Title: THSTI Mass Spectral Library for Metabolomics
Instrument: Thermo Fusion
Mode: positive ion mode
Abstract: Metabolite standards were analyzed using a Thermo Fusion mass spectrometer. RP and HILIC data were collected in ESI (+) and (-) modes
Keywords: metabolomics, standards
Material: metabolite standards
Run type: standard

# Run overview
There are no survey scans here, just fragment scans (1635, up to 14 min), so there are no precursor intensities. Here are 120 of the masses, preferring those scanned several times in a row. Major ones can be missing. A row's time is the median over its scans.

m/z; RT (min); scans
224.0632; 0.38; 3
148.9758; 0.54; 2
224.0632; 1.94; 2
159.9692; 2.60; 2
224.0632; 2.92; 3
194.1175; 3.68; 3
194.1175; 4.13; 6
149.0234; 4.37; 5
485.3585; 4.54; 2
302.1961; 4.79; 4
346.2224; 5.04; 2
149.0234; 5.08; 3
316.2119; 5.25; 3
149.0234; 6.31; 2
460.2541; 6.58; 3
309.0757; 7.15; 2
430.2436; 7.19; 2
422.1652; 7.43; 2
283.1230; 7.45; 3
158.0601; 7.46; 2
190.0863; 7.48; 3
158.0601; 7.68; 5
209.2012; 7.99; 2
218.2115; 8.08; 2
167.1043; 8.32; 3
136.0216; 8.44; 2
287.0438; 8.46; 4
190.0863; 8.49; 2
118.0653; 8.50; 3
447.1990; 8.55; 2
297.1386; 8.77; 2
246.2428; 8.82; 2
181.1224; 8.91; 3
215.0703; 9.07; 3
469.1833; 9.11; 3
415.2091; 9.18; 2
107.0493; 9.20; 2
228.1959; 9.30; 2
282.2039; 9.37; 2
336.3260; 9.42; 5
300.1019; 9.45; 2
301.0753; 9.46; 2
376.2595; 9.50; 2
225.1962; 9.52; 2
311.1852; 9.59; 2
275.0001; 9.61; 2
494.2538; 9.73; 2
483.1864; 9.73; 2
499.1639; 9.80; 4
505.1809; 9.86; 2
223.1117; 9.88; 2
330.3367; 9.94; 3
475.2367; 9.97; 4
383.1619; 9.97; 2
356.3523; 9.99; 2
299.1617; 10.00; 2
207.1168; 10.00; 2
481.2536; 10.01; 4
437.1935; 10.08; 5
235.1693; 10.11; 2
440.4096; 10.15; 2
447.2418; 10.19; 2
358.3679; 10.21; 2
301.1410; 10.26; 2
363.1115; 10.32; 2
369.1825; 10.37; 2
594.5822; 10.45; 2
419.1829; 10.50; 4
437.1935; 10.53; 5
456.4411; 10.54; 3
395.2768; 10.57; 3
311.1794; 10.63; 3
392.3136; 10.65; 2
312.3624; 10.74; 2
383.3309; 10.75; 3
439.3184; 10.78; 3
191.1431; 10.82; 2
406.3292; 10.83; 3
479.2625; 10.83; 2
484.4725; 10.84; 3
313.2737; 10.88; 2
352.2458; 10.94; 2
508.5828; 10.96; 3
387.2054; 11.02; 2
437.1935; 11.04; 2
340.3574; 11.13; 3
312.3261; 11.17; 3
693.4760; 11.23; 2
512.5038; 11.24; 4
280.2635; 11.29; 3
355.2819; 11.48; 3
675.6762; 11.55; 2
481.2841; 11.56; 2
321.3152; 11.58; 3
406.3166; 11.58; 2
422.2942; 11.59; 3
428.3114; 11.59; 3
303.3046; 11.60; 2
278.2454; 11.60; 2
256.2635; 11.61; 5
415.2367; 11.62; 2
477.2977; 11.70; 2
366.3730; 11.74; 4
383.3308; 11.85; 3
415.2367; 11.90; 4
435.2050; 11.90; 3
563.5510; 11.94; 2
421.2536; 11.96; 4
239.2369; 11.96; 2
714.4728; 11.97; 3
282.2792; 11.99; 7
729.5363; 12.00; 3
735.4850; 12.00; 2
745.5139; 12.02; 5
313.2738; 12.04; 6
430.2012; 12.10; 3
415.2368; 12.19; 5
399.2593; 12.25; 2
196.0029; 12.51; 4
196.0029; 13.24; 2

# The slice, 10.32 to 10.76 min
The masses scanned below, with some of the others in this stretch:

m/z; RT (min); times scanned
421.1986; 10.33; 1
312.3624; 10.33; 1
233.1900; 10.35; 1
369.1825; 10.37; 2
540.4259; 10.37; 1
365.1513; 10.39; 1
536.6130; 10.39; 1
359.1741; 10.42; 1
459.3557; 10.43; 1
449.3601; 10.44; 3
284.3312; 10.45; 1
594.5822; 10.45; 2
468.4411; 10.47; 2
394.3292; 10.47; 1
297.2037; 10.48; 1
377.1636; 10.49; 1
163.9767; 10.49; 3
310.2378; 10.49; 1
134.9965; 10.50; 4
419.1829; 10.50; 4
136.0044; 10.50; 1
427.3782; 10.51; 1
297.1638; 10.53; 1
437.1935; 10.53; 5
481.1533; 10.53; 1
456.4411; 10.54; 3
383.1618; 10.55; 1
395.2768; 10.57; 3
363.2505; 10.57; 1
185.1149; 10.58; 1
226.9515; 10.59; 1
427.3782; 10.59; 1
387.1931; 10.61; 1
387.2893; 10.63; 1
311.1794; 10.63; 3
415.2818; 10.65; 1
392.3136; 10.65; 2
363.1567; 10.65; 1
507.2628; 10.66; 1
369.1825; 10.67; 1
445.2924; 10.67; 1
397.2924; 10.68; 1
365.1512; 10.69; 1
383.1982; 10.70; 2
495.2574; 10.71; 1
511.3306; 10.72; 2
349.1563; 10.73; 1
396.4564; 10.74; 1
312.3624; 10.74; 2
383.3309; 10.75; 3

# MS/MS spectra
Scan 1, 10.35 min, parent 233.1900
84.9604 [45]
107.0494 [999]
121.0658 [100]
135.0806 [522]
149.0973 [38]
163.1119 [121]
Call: Ion formula C16H25O+; adduct and structure open. Confidence 1.00.
Peak formulas, by exact mass: 163.1119: C11H15O+ (loss of C5H10); 135.0806: C9H11O+ (loss of C7H14); 121.0658: C8H9O+; 107.0494: C7H7O+

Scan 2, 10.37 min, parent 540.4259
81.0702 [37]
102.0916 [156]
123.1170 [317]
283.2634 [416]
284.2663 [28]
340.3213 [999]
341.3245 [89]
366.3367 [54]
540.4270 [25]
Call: Ion formula C31H58NO6+; adduct and structure open. Confidence 0.96. Likely class: Fatty Acyls.
Peak formulas, by exact mass: 540.4270: precursor; 366.3367: C23H44NO2+; 340.3213: C21H42NO2+; 283.2634: C18H35O2+; 123.1170: C9H15+; 102.0916: C5H12NO+

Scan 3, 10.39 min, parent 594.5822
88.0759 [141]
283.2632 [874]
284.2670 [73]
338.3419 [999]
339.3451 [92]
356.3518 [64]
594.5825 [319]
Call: Ion formula C38H76NO3+; adduct and structure open. Confidence 0.98.
Peak formulas, by exact mass: 594.5825: precursor; 338.3419: C22H44NO+; 283.2632: C18H35O2+; 88.0759: C4H10NO+

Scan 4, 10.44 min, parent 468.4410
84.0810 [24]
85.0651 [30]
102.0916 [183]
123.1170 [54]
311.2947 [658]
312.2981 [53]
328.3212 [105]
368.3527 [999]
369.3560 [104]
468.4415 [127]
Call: Likely CCCCCCCCCCCCCCCCCC(=O)OCCN1C(C)(C)CC(O)CC1(C)C or a close isomer (C29H57NO3, [M+H]+). Confidence 0.70. Likely class: Fatty Acyls.
Peak formulas, by exact mass: 468.4415: precursor; 368.3527: C23H46NO2+; 328.3212: C20H42NO2+; 311.2947: C20H39O2+; 123.1170: C9H15+; 102.0916: C5H12NO+

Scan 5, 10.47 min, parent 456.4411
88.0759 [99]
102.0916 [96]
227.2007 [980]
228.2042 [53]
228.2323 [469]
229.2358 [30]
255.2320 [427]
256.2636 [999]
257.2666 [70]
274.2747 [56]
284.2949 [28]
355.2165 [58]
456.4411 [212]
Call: Tentative composition C28H58NO3+. Confidence 0.83.
Peak formulas, by exact mass: 456.4411: precursor; 274.2747: C16H36NO2+; 256.2636: C16H34NO+; 255.2320: C16H31O2+; 228.2323: C14H30NO+; 227.2007: C14H27O2+; 102.0916: C5H12NO+; 88.0759: C4H10NO+

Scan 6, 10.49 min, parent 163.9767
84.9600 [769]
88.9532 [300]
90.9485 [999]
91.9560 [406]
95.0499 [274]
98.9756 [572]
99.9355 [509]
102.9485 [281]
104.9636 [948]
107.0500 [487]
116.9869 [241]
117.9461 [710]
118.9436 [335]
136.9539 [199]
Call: Reads as inorganic or metal-containing ion. Confidence 0.80.

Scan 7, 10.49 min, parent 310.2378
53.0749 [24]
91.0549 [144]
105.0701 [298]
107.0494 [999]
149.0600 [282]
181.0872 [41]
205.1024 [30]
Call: Ion formula C18H32NO3+; adduct and structure open. Confidence 0.99.
Peak formulas, by exact mass: 181.0872: C10H13O3+; 149.0600: C9H9O2+; 107.0494: C7H7O+; 105.0701: C8H9+; 91.0549: C7H7+

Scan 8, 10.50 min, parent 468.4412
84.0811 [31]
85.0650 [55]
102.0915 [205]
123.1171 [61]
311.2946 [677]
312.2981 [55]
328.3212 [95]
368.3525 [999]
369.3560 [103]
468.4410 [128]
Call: Likely CCCCCCCCCCCCCCCCCC(=O)OCCN1C(C)(C)CC(O)CC1(C)C or a close isomer (C29H57NO3, [M+H]+). Confidence 0.71. Likely class: Fatty Acyls.
Peak formulas, by exact mass: 468.4410: precursor; 368.3525: C23H46NO2+; 328.3212: C20H42NO2+; 311.2946: C20H39O2+; 123.1171: C9H15+; 102.0915: C5H12NO+; 85.0650: C5H9O+

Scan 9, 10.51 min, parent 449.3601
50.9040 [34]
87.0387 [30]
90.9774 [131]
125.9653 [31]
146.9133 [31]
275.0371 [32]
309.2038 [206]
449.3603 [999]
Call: Ion formula C26H50NaO4+; adduct and structure open. This scan alone may not settle the call.

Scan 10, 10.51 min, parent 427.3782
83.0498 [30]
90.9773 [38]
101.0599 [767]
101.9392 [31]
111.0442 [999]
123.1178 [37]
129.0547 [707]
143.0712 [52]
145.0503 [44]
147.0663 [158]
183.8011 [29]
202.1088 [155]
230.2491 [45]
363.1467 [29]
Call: C26H51O4+; most likely C26H50O4 as [M+H]+. No structure assigned. Confidence 0.98. Likely class: Fatty Acyls.
Peak formulas, by exact mass: 147.0663: C6H11O4+; 145.0503: C6H9O4+; 143.0712: C7H11O3+; 129.0547: C6H9O3+; 111.0442: C6H7O2+; 101.0599: C5H9O2+
Candidates for C26H50O4 [M+H]+, with the chance of each: bis(8-methylnonyl) hexanedioate, CC(C)CCCCCCCOC(=O)CCCCC(=O)OCCCCCCCC(C)C (0.21); didecyl hexanedioate, CCCCCCCCCCOC(=O)CCCCC(=O)OCCCCCCCCCC (0.08); bis(5-methyl-2-propan-2-ylhexyl) hexanedioate, CC(C)CCC(COC(=O)CCCCC(=O)OCC(CCC(C)C)C(C)C)C(C)C (0.03); something else (0.68)

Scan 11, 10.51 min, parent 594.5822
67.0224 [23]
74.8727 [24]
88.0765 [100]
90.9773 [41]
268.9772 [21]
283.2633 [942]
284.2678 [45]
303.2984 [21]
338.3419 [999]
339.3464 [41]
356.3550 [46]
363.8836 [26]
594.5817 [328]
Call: Ion formula C38H76NO3+; adduct and structure open. Confidence 0.98.
Peak formulas, by exact mass: 594.5817: precursor; 338.3419: C22H44NO+; 283.2633: C18H35O2+; 88.0765: C4H10NO+

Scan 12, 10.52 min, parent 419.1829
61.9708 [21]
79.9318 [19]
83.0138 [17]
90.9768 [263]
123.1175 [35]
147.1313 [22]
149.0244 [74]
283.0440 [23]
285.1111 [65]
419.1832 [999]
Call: Tentative composition C24H28NaO5+. This ion alone may not settle the call.

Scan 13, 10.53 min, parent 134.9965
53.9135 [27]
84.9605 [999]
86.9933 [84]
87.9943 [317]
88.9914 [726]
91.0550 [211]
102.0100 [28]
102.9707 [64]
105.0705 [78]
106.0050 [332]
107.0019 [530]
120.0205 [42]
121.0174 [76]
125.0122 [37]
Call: Probably not a sample metabolite as such: calcium adduct ion, CaC2H7O4+. Confidence 0.92.

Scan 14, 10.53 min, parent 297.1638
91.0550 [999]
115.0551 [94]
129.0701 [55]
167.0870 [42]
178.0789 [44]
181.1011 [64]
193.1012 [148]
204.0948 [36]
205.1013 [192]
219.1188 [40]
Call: Ion formula C23H21+; adduct and structure open. Confidence 0.94.
Peak formulas, by exact mass: 205.1013: C16H13+ (loss of C7H8); 193.1012: C15H13+; 181.1011: C14H13+; 129.0701: C10H9+; 115.0551: C9H7+; 91.0550: C7H7+

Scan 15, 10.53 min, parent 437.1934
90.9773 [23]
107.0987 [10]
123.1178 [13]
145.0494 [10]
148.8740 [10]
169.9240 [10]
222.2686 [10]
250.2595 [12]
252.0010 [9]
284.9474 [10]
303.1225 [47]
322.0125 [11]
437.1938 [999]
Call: Tentative composition C24H30NaO6+.

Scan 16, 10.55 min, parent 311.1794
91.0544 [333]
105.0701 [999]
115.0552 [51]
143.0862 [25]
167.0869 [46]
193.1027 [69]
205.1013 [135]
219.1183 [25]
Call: The ion is best explained as C24H23+.
Peak formulas, by exact mass: 205.1013: C16H13+; 167.0869: C13H11+; 115.0552: C9H7+; 105.0701: C8H9+; 91.0544: C7H7+

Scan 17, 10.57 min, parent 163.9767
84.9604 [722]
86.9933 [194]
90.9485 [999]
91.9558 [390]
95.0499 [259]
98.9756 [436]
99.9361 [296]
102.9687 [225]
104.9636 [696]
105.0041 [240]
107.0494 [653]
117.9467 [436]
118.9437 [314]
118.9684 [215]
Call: Reads as inorganic or metal-containing ion. Confidence 0.80.

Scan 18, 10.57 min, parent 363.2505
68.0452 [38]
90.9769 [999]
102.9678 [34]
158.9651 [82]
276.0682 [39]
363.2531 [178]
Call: Tentative composition C20H36NaO4+. Much of the strong signal is not assigned to this ion.

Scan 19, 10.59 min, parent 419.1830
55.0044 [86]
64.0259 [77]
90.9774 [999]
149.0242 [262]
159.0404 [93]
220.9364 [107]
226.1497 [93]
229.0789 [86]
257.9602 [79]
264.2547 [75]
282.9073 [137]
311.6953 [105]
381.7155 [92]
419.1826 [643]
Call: Tentative composition C24H28NaO5+. This ion alone may not settle the call. Much of the strong signal is not assigned to this ion.

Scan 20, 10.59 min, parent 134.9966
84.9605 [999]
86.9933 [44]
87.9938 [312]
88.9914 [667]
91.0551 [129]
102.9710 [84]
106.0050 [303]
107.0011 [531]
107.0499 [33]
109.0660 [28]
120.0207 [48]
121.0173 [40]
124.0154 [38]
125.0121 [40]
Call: Probably not a sample metabolite as such: calcium adduct ion, CaC2H7O4+. Confidence 0.92.

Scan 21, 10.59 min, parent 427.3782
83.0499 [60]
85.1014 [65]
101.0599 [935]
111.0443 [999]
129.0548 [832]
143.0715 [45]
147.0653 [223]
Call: C26H51O4+; most likely C26H50O4 as [M+H]+. No structure assigned. Confidence 0.99.
Peak formulas, by exact mass: 147.0653: C6H11O4+; 143.0715: C7H11O3+; 129.0548: C6H9O3+; 111.0443: C6H7O2+; 101.0599: C5H9O2+; 85.1014: C6H13+; 83.0499: C5H7O+
Candidates for C26H50O4 [M+H]+, with the chance of each: bis(8-methylnonyl) hexanedioate, CC(C)CCCCCCCOC(=O)CCCCC(=O)OCCCCCCCC(C)C (0.21); didecyl hexanedioate, CCCCCCCCCCOC(=O)CCCCC(=O)OCCCCCCCCCC (0.08); bis(5-methyl-2-propan-2-ylhexyl) hexanedioate, CC(C)CCC(COC(=O)CCCCC(=O)OCC(CCC(C)C)C(C)C)C(C)C (0.03); something else (0.68)

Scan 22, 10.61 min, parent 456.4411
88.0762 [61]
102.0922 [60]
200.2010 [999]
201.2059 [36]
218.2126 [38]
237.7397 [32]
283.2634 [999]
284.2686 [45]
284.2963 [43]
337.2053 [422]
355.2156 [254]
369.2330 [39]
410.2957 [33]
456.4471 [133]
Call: Ion formula C28H58NO3+; adduct and structure open. Confidence 0.93.
Peak formulas, by exact mass: 456.4471: precursor; 284.2963: C18H38NO+; 283.2634: C18H35O2+; 200.2010: C12H26NO+

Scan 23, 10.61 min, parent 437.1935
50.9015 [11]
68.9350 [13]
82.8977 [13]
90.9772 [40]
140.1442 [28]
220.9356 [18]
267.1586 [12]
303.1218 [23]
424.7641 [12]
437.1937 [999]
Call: C24H30NaO6+; most likely C24H30O6 as [M+Na]+. No structure assigned.

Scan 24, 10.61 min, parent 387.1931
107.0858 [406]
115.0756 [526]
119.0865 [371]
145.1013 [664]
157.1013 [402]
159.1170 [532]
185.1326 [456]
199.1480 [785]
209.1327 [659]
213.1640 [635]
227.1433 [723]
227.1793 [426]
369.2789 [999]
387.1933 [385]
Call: By mass alone: 159.1170 C12H15+, 157.1013 C12H13+, 145.1013 C11H13+, 115.0756 C6H11O2+, 107.0858 C8H11+.

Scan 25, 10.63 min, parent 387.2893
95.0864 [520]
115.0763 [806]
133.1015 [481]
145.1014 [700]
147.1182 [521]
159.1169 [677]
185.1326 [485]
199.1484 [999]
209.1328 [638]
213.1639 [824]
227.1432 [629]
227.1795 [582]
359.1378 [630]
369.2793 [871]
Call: Ion formula C25H39O3+; adduct and structure open. Confidence 1.00. Likely class: Steroids and steroid derivatives.
Peak formulas, by exact mass: 369.2793: C25H37O2+ (loss of H2O); 227.1795: C17H23+; 227.1432: C16H19O+; 213.1639: C16H21+; 209.1328: C16H17+; 199.1484: C15H19+; 185.1326: C14H17+; 159.1169: C12H15+; 147.1182: C11H15+; 145.1014: C11H13+; 133.1015: C10H13+; 115.0763: C6H11O2+; 95.0864: C7H11+

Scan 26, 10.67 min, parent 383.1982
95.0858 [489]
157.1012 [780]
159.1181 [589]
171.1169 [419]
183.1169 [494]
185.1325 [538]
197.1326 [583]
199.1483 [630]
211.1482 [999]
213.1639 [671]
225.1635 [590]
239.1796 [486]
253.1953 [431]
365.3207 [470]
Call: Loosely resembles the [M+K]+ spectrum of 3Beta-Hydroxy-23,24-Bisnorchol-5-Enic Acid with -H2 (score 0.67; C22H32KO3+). By mass alone: 171.1169 C13H15+, 157.1012 C12H13+, 95.0858 C7H11+.

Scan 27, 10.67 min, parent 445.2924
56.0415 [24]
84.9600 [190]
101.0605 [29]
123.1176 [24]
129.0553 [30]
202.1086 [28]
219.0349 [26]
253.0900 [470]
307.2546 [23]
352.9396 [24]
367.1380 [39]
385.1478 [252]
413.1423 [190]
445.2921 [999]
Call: By mass alone: 129.0553 C6H9O3+, 123.1176 C9H15+, 101.0605 C5H9O2+.

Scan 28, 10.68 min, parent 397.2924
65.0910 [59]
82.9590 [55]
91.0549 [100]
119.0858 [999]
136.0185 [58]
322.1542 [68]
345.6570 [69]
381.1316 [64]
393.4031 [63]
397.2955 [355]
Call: By mass alone: 119.0858 C9H11+, 91.0549 C7H7+.

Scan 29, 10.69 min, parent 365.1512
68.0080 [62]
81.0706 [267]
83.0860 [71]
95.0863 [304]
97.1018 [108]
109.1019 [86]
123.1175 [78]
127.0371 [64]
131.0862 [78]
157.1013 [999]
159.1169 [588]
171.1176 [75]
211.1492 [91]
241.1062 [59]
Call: Candidate ion formulas, none certain: C24H22NaO2+, score 0.11. By mass alone: 171.1176 C13H15+, 159.1169 C12H15+, 157.1013 C12H13+, 131.0862 C10H11+, 123.1175 C9H15+, 109.1019 C8H13+, 97.1018 C7H13+, 95.0863 C7H11+, 83.0860 C6H11+, 81.0706 C6H9+.

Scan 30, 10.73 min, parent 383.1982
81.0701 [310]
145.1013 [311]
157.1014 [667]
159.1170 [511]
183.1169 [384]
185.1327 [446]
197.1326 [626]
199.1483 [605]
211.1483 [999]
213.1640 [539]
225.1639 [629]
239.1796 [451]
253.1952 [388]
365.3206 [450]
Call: C22H32KO3+ fits the precursor's mass; [M+K]+ of C22H32O3. Structure not assigned.
Peak formulas, by exact mass: 253.1952: C19H25+; 239.1796: C18H23+; 225.1639: C17H21+; 213.1640: C16H21+; 211.1483: C16H19+; 199.1483: C15H19+; 197.1326: C15H17+; 185.1327: C14H17+; 183.1169: C14H15+; 159.1170: C12H15+; 157.1014: C12H13+; 145.1013: C11H13+; 81.0701: C6H9+

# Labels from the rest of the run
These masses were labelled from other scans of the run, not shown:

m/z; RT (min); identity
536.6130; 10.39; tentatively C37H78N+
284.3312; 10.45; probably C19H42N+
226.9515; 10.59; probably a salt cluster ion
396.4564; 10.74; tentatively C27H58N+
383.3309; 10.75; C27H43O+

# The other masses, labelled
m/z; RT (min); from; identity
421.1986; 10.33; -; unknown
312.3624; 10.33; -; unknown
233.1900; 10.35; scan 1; C16H25O+
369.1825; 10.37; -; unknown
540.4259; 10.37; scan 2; C31H58NO6+
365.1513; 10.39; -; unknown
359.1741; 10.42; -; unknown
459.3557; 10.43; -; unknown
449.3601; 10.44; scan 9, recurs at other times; probably C26H50NaO4+ (perhaps background, or a peak's tail)
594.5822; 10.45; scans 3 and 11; C38H76NO3+
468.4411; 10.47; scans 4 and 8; likely CCCCCCCCCCCCCCCCCC(=O)OCCN1C(C)(C)CC(O)CC1(C)C or an isomer, C29H57NO3 [M+H]+, usually a lab contaminant
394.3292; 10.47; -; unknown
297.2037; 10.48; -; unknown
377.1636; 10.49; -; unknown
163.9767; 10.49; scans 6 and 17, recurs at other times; probably an inorganic or metal-containing ion (perhaps background, or a peak's tail)
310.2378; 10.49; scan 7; C18H32NO3+
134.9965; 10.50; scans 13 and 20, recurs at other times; probably a calcium adduct ion (perhaps background, or a peak's tail)
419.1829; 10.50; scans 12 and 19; tentatively C24H28NaO5+
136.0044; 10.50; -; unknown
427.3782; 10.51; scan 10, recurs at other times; probably C26H50O4 [M+H]+ (perhaps background, or a peak's tail)
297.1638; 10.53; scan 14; C23H21+
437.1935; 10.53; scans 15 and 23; probably C24H30O6 [M+Na]+
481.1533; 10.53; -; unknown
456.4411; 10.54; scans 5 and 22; tentatively C28H58NO3+
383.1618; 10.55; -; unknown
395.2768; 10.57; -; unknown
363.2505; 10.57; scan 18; tentatively C20H36NaO4+ (the spectrum may be mixed)
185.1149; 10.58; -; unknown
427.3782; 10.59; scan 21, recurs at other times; probably C26H50O4 [M+H]+ (perhaps background, or a peak's tail)
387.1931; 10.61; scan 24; unknown
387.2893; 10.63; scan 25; C25H39O3+
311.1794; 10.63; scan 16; C24H23+
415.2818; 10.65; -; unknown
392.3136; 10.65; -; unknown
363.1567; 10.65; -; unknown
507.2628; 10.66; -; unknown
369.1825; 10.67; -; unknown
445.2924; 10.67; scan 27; unknown
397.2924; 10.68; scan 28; unknown
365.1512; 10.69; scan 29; unknown
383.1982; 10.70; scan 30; probably C22H32O3 [M+K]+
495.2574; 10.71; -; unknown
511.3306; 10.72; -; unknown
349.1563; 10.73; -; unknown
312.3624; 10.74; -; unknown